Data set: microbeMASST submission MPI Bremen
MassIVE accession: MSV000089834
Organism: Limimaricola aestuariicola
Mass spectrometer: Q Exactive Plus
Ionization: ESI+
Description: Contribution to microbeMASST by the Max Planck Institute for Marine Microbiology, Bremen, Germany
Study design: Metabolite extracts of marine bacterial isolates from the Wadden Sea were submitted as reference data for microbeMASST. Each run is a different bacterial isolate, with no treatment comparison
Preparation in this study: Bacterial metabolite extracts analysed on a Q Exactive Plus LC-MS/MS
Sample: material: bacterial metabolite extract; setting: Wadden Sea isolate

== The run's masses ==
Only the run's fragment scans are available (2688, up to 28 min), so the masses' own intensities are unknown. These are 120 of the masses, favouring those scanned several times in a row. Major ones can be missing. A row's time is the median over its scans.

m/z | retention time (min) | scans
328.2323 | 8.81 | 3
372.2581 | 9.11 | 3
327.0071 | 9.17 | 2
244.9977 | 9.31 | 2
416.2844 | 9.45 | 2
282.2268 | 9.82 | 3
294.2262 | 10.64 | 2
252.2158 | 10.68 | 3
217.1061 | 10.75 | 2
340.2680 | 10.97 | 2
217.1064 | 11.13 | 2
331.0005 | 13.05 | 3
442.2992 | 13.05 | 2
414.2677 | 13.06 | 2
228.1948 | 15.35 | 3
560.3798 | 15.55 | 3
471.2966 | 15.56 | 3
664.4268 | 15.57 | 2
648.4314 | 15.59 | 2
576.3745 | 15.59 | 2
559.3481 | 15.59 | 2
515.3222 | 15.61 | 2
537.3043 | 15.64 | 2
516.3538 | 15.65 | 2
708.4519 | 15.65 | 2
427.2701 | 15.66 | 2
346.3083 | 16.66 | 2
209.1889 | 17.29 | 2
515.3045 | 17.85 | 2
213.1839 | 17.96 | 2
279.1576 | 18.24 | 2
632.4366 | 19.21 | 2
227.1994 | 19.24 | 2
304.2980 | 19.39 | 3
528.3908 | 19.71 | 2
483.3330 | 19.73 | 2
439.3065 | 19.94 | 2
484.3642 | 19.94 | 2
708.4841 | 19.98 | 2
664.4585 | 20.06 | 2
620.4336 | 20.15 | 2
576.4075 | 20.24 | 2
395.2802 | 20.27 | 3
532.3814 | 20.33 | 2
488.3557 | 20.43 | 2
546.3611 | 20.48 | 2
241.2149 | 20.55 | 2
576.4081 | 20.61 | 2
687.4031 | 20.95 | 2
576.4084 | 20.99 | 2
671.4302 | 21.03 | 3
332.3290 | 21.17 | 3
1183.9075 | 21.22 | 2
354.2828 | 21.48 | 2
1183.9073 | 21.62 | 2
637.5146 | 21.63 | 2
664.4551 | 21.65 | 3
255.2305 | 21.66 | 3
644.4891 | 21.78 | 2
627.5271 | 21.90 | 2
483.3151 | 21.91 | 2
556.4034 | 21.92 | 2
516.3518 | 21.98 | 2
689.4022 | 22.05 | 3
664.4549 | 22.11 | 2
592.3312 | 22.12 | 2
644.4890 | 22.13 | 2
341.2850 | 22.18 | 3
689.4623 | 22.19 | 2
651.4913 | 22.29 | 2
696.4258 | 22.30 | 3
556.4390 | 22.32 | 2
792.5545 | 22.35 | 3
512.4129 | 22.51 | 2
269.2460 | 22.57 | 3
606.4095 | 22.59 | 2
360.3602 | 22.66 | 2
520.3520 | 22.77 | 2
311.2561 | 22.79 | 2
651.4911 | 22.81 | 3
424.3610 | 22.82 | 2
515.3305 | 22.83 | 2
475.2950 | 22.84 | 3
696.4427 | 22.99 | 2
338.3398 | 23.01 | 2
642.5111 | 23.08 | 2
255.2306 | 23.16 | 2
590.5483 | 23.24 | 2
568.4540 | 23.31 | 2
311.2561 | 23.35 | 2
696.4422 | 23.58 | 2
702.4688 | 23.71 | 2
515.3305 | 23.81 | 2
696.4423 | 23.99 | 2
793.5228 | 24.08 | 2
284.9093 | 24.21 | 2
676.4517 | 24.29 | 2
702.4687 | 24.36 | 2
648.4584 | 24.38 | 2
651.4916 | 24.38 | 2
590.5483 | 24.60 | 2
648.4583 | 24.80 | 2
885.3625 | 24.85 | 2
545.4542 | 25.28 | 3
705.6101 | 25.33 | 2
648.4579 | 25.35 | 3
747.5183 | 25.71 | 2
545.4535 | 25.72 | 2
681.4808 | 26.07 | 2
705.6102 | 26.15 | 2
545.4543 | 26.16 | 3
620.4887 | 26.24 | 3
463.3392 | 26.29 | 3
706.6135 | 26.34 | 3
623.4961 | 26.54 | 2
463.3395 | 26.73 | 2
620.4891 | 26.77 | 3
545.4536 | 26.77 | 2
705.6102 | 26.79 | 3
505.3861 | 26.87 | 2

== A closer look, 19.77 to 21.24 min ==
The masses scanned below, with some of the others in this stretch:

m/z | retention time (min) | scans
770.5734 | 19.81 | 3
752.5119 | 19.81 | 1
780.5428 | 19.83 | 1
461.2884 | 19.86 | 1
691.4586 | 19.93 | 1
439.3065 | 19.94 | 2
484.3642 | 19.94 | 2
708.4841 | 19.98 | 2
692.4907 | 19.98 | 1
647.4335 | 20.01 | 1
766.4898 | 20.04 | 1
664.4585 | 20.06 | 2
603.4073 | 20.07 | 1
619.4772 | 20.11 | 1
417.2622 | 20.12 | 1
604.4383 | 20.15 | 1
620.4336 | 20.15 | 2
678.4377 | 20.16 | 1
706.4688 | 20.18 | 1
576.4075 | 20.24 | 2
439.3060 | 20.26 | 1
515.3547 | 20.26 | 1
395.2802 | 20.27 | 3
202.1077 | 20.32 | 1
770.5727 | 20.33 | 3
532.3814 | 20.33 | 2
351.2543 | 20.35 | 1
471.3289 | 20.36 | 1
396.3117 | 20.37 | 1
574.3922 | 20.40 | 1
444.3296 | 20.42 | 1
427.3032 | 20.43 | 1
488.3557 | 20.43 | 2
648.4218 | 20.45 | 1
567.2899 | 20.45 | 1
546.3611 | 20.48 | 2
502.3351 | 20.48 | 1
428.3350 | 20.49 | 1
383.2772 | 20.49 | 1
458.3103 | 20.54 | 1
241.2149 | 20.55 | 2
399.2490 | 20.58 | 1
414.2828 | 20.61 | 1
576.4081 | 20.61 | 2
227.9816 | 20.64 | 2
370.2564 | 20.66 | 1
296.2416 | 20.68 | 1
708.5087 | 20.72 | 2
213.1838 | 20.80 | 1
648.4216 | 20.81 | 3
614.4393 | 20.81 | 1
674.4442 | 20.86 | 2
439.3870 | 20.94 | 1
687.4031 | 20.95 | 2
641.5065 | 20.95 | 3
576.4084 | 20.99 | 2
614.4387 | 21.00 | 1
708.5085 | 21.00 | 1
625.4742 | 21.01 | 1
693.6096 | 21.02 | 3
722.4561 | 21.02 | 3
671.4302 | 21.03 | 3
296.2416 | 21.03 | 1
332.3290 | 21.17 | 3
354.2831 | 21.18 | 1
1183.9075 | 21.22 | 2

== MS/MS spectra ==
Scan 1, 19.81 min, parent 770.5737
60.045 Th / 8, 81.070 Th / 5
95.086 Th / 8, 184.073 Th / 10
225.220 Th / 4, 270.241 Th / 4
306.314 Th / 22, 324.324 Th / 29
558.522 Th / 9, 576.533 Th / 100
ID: By mass alone: 95.086 C7H11+, 81.070 C6H9+, 60.045 C2H6NO+. No confident formula. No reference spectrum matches.

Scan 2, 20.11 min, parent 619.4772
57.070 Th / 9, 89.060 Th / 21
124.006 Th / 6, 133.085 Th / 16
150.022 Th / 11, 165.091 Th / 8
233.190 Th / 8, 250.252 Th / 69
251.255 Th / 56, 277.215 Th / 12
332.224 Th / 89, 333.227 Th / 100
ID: By mass alone: 89.060 C4H9O2+, 57.070 C4H9+. No confident formula. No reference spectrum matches.

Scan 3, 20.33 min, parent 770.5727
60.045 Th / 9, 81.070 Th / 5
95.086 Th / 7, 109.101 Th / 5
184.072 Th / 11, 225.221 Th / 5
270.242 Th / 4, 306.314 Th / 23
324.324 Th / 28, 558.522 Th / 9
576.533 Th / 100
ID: By mass alone: 109.101 C8H13+, 95.086 C7H11+, 81.070 C6H9+, 60.045 C2H6NO+. No confident formula. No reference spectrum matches.

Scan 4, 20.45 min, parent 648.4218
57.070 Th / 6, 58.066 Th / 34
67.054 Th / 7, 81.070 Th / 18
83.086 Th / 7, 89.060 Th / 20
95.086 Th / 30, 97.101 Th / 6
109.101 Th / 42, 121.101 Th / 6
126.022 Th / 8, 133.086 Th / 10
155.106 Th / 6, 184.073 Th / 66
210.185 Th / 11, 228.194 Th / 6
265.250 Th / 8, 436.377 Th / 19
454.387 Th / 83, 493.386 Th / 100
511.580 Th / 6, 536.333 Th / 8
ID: Ion C33H63NO9P+, likely [M+H]+ of C33H62NO9P; structure open. Likely class: Glycerophospholipids. This scan alone may not settle the call.
Ranked candidates for C33H62NO9P [M+H]+:
  CCCCCCCCC=CCCCCCCCC(=O)OCC(COP(=O)(O)OCCNC)OC(=O)CCCCCCCC=O (in silico) 0.12
  not listed 0.88

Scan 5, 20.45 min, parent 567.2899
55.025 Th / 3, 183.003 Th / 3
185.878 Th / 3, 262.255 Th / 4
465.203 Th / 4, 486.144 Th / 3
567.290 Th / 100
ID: Ion formula C28H48KO9+; adduct and structure open. This ion alone may not settle the call.

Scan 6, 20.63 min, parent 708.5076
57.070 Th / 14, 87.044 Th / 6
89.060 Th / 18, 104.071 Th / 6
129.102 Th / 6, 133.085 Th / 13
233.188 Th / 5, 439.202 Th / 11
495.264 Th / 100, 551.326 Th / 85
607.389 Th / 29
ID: By mass alone: 104.071 C4H10NO2+, 89.060 C4H9O2+, 87.044 C4H7O2+. No confident formula. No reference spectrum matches.

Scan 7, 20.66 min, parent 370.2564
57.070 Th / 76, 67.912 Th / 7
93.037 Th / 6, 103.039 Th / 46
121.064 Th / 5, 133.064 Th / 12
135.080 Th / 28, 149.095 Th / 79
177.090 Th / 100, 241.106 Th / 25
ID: Fragments: 177.090 C11H13O2+, 149.095 C10H13O+, 103.039 C4H7O3+, 57.070 C4H9+. Ion C20H36NO5+, likely [M+NH4]+ of C20H32O5; structure open.
Ranked candidates for C20H32O5 [M+NH4]+:
  CC(C)(C)CC(C)(C)c1ccc(OCCOCCOCC(=O)O)cc1 (in silico) 0.13
  CCCCCC(C)(C)c1ccc(OCCOCCOCC(=O)O)cc1 0.10
  2-[2-[2-(4-octylphenoxy)ethoxy]ethoxy]acetic acid, CCCCCCCCc1ccc(OCCOCCOCC(=O)O)cc1 0.03
  not listed 0.74

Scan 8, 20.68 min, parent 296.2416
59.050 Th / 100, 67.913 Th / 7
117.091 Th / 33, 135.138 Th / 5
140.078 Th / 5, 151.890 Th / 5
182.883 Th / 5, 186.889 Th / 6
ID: Best ion formula, uncertain: C14H34NO5+. This scan alone may not settle the call.
Ranked candidates for C14H30O5 [M+NH4]+:
  CCOCC(C)OCC(C)OCC(C)OCC(C)O 0.17
  2-[2-[2-(2-ethoxypropoxy)propoxy]propoxy]propan-1-ol, CCOC(C)COC(C)COC(C)COC(C)CO 0.05
  not listed 0.78

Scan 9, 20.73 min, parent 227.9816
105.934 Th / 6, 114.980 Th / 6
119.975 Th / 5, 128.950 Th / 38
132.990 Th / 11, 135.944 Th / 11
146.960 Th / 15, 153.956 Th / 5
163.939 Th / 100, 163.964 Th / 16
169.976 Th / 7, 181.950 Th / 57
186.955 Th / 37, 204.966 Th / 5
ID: Reads as inorganic or metal-containing ion.

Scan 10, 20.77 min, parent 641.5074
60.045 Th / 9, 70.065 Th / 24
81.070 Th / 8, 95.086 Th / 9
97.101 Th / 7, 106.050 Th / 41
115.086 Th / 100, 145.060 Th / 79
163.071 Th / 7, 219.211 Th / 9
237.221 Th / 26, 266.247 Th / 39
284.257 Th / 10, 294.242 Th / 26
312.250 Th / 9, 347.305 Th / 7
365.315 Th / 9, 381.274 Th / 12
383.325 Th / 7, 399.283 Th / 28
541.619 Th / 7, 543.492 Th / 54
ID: Fragment formulas: 145.060 C5H9N2O3+, 115.086 C5H11N2O+. Ion C36H69N2O7+, likely [M+H]+ of C36H68N2O7; structure open. Likely class: Carboxylic acids and derivatives.
Ranked candidates for C36H68N2O7 [M+H]+:
  NAGlySer 15:0/16:0, CCCCCCCCCCCCCCC(=O)OC(CCCCCCCC)CCCCCCC(=O)NCC(=O)NC(CO)C(=O)O 0.09
  CC(C)CCCCCCCCCCCC(=O)OC(CCCCCCCCCCC(C)C)CC(=O)NCC(=O)NC(CO)C(=O)O 0.07
  Topostin D (D640), CCCCCCCCCCCCCC(CC(=O)NCC(=O)NC(CO)C(=O)O)OC(=O)CCCCCCCCCCCC(C)C 0.07
  not listed 0.77

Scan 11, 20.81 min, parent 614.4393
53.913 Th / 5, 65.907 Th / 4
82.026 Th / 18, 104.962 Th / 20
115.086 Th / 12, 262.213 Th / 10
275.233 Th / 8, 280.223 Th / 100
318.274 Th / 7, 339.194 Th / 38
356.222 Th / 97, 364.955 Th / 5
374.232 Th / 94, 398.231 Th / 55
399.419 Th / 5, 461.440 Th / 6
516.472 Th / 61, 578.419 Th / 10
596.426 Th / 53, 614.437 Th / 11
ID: Fragments: 374.232 C17H37NNaO4S+, 356.222 C17H35NNaO3S+. Best ion formula, uncertain: C32H65NNaO6S+.
Ranked candidates for C32H65NO6S [M+Na]+:
  CC(C)CCCCCCCCCCCC(O)C(CS(=O)(=O)O)NC(=O)C(O)CCCCCCCCCCC(C)C 0.19
  not listed 0.81

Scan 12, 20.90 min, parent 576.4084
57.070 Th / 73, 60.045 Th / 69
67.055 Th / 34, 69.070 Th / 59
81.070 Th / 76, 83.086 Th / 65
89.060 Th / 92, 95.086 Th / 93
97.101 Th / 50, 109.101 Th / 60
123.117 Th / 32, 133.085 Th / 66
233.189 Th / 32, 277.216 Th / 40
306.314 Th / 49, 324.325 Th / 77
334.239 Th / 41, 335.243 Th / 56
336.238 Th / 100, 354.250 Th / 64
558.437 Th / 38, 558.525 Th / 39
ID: Ion formula C30H58NO9+; adduct and structure open. This scan alone may not settle the call.

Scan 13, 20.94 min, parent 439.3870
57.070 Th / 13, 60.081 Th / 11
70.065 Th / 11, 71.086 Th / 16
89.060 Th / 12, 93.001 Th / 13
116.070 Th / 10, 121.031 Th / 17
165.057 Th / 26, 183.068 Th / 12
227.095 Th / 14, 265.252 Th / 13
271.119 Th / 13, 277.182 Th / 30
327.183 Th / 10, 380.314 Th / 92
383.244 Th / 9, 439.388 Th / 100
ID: Neutral losses: C3H9N to 380.314. By mass alone: 89.060 C4H9O2+, 71.086 C5H11+, 70.065 C4H8N+, 60.081 C3H10N+, 57.070 C4H9+. No confident formula. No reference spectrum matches.

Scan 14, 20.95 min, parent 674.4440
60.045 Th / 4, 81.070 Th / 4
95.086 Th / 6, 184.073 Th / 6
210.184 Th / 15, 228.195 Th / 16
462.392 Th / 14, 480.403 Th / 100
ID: Candidate ion formulas, none certain: C35H64NO11+, score 0.73. The first would be C35H60O11 as [M+NH4]+. If C35H64NO11+: assigned ions: 480.403 C29H54NO4+, 462.392 C29H52NO3+, 228.195 C13H26NO2+, 210.184 C13H24NO+. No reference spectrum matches.

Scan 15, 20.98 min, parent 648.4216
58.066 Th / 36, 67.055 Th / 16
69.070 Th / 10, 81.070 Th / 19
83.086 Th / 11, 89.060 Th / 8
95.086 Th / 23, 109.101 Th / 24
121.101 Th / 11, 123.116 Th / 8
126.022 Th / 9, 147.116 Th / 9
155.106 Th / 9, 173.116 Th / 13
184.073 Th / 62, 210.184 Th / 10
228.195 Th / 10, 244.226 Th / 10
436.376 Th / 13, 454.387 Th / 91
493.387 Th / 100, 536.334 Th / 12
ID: Ion C33H63NO9P+, likely [M+H]+ of C33H62NO9P; structure open. Likely class: Glycerophospholipids. This scan alone may not settle the call.
Ranked candidates for C33H62NO9P [M+H]+:
  CCCCCCCCC=CCCCCCCCC(=O)OCC(COP(=O)(O)OCCNC)OC(=O)CCCCCCCC=O (in silico) 0.12
  not listed 0.88

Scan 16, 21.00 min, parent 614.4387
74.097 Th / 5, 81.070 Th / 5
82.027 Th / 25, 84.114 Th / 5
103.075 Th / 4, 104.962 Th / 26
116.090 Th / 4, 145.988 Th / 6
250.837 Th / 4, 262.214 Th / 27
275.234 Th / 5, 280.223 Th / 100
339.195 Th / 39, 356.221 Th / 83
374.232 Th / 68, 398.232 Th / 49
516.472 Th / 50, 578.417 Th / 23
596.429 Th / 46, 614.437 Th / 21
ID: Neutral losses: H2O to 596.429. Best ion formula, uncertain: C32H65NNaO6S+.
Ranked candidates for C32H65NO6S [M+Na]+:
  CC(C)CCCCCCCCCCCC(O)C(CS(=O)(=O)O)NC(=O)C(O)CCCCCCCCCCC(C)C 0.19
  not listed 0.81

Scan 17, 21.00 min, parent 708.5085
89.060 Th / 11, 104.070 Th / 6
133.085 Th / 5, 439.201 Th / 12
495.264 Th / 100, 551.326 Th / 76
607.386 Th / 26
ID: By mass alone: 133.085 C6H13O3+, 104.070 C4H10NO2+, 89.060 C4H9O2+. No confident formula. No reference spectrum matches.

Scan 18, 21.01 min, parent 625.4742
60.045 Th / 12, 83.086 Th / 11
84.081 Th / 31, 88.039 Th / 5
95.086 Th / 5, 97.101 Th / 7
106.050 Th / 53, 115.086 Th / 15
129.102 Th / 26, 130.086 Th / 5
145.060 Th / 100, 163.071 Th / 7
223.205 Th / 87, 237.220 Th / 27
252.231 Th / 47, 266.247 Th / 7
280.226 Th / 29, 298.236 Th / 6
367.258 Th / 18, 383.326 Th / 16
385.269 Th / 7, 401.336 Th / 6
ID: Assigned product ions: 280.226 C17H30NO2+, 237.220 C16H29O+, 223.205 C15H27O+, 145.060 C5H9N2O3+, 106.050 C3H8NO3+, 84.081 C5H10N+. Ion C35H65N2O7+, likely [M+H]+ of C35H64N2O7; structure open. Likely class: Carboxylic acids and derivatives.
Ranked candidates for C35H64N2O7 [M+H]+:
  CC(C)CCCCCCCC=CCCC(=O)OC(CCCCCCCCCC(C)C)CC(=O)NCC(=O)NC(CO)C(=O)O (in silico) 0.06
  CCCCCC=CCCCCCCCC(=O)OC(CCCCCCC)CCCCCCC(=O)NCC(=O)NC(CO)C(=O)O 0.05
  not listed 0.89

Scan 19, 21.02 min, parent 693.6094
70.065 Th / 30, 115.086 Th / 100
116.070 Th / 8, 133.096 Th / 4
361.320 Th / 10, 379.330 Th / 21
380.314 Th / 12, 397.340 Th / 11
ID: Assigned product ions: 115.086 C5H11N2O+, 70.065 C4H8N+. Ion C42H81N2O5+, likely [M+H]+ of C42H80N2O5; structure open. Likely class: Carboxylic acids and derivatives.
Ranked candidates for C42H80N2O5 [M+H]+:
  CCCCCCCCCCCCCCCC(CC(=O)NC(CCCN)C(=O)O)OC(=O)CCCCCCCCCC1CC1CCCCCC 0.24
  CCCCCCCCCC=CCCCCCCCC(=O)OC(CCCCCCCCC)CCCCCCCC(=O)NC(CCCN)C(=O)O 0.03
  CCCCCCCCC=CCCCCCCCCC(=O)OC(CCCCCCCCCCCCCCC)CC(=O)NC(CCCN)C(=O)O (in silico) 0.03
  not listed 0.70

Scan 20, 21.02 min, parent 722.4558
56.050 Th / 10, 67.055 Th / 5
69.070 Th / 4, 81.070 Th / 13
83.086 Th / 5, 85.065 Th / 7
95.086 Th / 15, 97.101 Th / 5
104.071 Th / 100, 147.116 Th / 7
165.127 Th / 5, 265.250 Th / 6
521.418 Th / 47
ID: By mass alone: 147.116 C11H15+, 104.071 C4H10NO2+, 95.086 C7H11+, 81.070 C6H9+, 56.050 C3H6N+. No confident formula. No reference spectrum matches.

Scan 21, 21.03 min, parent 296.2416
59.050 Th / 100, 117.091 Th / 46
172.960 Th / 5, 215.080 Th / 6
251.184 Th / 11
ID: Neutral losses: C2H7N to 251.184. Fragments: 251.184 C12H27O5+, 117.091 C6H13O2+, 59.050 C3H7O+. Ion C14H34NO5+, likely [M+NH4]+ of C14H30O5; structure open.
Ranked candidates for C14H30O5 [M+NH4]+:
  CCOCC(C)OCC(C)OCC(C)OCC(C)O 0.27
  2-[2-[2-(2-ethoxypropoxy)propoxy]propoxy]propan-1-ol, CCOC(C)COC(C)COC(C)COC(C)CO 0.08
  CCOCCCOCCCOCCCOCCCO (in silico) 0.03
  not listed 0.62

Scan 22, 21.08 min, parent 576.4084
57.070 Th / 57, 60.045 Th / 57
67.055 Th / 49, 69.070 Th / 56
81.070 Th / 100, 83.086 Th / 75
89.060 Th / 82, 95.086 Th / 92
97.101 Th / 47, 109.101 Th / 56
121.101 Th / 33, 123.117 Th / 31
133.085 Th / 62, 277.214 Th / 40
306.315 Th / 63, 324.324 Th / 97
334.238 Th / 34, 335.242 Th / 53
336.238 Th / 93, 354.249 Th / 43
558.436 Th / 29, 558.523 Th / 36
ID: Best ion formula, uncertain: C30H58NO9+. This scan alone may not settle the call.

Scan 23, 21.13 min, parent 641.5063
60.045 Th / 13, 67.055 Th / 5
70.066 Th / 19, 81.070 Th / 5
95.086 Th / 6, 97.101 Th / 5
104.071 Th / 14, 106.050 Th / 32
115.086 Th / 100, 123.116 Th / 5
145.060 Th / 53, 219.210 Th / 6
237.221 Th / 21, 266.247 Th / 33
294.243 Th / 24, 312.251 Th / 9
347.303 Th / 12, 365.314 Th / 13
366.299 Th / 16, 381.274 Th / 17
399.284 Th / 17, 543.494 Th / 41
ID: Fragment formulas: 266.247 C17H32NO+, 145.060 C5H9N2O3+, 115.086 C5H11N2O+. Ion C36H69N2O7+, likely [M+H]+ of C36H68N2O7; structure open. Likely class: Carboxylic acids and derivatives.
Ranked candidates for C36H68N2O7 [M+H]+:
  NAGlySer 15:0/16:0, CCCCCCCCCCCCCCC(=O)OC(CCCCCCCC)CCCCCCC(=O)NCC(=O)NC(CO)C(=O)O 0.09
  CC(C)CCCCCCCCCCCC(=O)OC(CCCCCCCCCCC(C)C)CC(=O)NCC(=O)NC(CO)C(=O)O 0.07
  Topostin D (D640), CCCCCCCCCCCCCC(CC(=O)NCC(=O)NC(CO)C(=O)O)OC(=O)CCCCCCCCCCCC(C)C 0.07
  not listed 0.77

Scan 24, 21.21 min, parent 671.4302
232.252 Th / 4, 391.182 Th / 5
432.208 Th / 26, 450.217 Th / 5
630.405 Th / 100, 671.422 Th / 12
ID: No confident formula. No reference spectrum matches.

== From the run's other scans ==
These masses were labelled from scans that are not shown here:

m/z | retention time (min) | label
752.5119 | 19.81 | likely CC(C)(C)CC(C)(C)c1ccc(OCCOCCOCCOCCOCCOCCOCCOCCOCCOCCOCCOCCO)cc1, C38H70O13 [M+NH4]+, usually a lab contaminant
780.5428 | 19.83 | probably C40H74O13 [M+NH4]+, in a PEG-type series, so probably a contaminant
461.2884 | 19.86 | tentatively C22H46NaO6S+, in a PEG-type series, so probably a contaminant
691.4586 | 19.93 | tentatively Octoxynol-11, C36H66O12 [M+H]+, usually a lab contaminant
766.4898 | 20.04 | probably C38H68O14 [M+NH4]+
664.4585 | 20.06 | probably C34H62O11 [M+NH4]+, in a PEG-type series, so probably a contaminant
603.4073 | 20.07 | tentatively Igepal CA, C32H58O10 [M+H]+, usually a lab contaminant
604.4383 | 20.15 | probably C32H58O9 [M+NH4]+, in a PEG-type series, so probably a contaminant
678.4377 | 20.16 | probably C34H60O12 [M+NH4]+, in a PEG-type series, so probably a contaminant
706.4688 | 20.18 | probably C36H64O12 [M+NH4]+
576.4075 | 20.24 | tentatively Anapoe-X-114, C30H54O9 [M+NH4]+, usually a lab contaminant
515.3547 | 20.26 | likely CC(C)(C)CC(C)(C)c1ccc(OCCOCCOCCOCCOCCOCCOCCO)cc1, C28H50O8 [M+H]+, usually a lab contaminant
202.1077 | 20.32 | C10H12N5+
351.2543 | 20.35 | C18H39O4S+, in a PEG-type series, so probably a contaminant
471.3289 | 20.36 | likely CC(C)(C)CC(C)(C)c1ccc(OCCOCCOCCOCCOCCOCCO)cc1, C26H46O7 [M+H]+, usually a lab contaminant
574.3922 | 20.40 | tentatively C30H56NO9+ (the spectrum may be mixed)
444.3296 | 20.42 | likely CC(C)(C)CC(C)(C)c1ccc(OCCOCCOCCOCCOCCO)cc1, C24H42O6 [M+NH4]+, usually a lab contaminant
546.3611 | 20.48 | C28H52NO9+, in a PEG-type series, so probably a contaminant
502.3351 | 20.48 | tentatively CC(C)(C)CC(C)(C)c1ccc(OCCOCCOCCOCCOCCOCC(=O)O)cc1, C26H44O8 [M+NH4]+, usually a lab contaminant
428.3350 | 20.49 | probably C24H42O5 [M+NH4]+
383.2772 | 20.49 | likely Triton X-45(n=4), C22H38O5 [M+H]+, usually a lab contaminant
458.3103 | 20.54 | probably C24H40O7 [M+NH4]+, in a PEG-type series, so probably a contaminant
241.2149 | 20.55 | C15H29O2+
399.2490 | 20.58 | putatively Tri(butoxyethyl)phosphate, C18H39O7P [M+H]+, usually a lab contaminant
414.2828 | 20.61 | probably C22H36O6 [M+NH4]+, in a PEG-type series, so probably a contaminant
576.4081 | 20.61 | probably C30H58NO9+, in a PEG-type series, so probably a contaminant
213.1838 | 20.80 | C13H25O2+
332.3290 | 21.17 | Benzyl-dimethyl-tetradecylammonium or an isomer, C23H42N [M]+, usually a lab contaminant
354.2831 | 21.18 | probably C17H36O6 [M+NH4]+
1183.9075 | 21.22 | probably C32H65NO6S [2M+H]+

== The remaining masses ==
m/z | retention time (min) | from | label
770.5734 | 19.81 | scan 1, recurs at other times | unknown (perhaps background, or a peak's tail)
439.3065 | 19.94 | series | likely an ethoxylated polymer, in a series 44.026 Da apart in neutral mass
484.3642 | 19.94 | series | likely an ethoxylated polymer, in a series 44.026 Da apart in neutral mass
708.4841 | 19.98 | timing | probably [M+NH4]+ of the molecule that gives 691.4586 (tentatively Octoxynol-11), usually a lab contaminant
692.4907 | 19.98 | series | likely an ethoxylated polymer, in a series 44.026 Da apart in neutral mass
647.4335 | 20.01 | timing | probably [M+H]+ of the molecule that gives 664.4585 (C34H62O11), in a PEG-type series, so probably a contaminant
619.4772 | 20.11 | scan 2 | unknown
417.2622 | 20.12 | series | likely an ethoxylated polymer, in a series 44.026 Da apart in neutral mass
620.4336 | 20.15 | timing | probably [M+NH4]+ of the molecule that gives 603.4073 (tentatively Igepal CA), usually a lab contaminant
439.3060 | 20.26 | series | likely an ethoxylated polymer, in a series 44.026 Da apart in neutral mass
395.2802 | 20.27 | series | likely an ethoxylated polymer, in a series 44.026 Da apart in neutral mass
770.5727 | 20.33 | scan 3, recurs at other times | unknown (perhaps background, or a peak's tail)
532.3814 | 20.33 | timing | probably [M+NH4]+ of the molecule that gives 515.3547 (C28H50O8), usually a lab contaminant
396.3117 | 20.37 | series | likely an ethoxylated polymer, in a series 44.026 Da apart in neutral mass
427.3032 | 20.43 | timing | probably [M+H]+ of the molecule that gives 444.3296 (likely CC(C)(C)CC(C)(C)c1ccc(OCCOCCOCCOCCOCCO)cc1), usually a lab contaminant
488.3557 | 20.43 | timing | probably [M+NH4]+ of the molecule that gives 471.3289 (C26H46O7), usually a lab contaminant
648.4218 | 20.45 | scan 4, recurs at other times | probably C33H62NO9P [M+H]+ (perhaps background, or a peak's tail)
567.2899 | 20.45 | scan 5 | probably C28H48KO9+
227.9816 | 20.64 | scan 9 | probably an inorganic or metal-containing ion
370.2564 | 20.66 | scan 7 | probably C20H32O5 [M+NH4]+, in a PEG-type series, so probably a contaminant
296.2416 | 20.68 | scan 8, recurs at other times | tentatively C14H34NO5+ (perhaps background, or a peak's tail)
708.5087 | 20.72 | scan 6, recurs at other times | unknown (perhaps background, or a peak's tail)
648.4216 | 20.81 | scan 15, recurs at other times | probably C33H62NO9P [M+H]+ (perhaps background, or a peak's tail)
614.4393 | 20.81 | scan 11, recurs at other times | tentatively C32H65NNaO6S+ (perhaps background, or a peak's tail)
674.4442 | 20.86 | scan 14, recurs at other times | unknown (perhaps background, or a peak's tail)
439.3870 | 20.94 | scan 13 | unknown
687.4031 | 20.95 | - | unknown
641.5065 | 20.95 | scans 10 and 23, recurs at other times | probably C36H68N2O7 [M+H]+ (perhaps background, or a peak's tail)
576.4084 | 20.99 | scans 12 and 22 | probably C30H58NO9+, in a PEG-type series, so probably a contaminant
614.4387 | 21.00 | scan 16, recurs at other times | tentatively C32H65NNaO6S+ (perhaps background, or a peak's tail)
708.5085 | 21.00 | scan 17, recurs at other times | unknown (perhaps background, or a peak's tail)
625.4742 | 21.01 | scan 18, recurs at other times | probably C35H64N2O7 [M+H]+ (perhaps background, or a peak's tail)
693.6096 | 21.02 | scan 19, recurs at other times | probably C42H80N2O5 [M+H]+ (perhaps background, or a peak's tail)
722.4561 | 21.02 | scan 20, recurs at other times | unknown (perhaps background, or a peak's tail)
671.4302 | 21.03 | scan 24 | unknown
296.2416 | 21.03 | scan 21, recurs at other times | probably C14H30O5 [M+NH4]+ (perhaps background, or a peak's tail)

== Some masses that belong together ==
- At 19.93 min, 2 masses probably come from one molecule, tentatively Octoxynol-11 (C36H66O12), usually a lab contaminant: 691.4586 [M+H]+ and 708.4841 [M+NH4]+.
- At 20.06 min, 2 masses probably come from one molecule, C34H62O11, in a PEG-type series, so probably a contaminant: 664.4585 [M+NH4]+ and 647.4335 [M+H]+.
- At 20.07 min, 2 masses probably come from one molecule, tentatively Igepal CA (C32H58O10), usually a lab contaminant: 603.4073 [M+H]+ and 620.4336 [M+NH4]+.
- At 20.26 min, 2 masses probably come from one molecule, likely CC(C)(C)CC(C)(C)c1ccc(OCCOCCOCCOCCOCCOCCOCCO)cc1 (C28H50O8), usually a lab contaminant: 515.3547 [M+H]+ and 532.3814 [M+NH4]+.
- At 20.36 min, 2 masses probably come from one molecule, likely CC(C)(C)CC(C)(C)c1ccc(OCCOCCOCCOCCOCCOCCO)cc1 (C26H46O7), usually a lab contaminant: 471.3289 [M+H]+ and 488.3557 [M+NH4]+.
- At 20.42 min, 2 masses probably come from one molecule, likely CC(C)(C)CC(C)(C)c1ccc(OCCOCCOCCOCCOCCO)cc1 (C24H42O6), usually a lab contaminant: 444.3296 [M+NH4]+ and 427.3032 [M+H]+.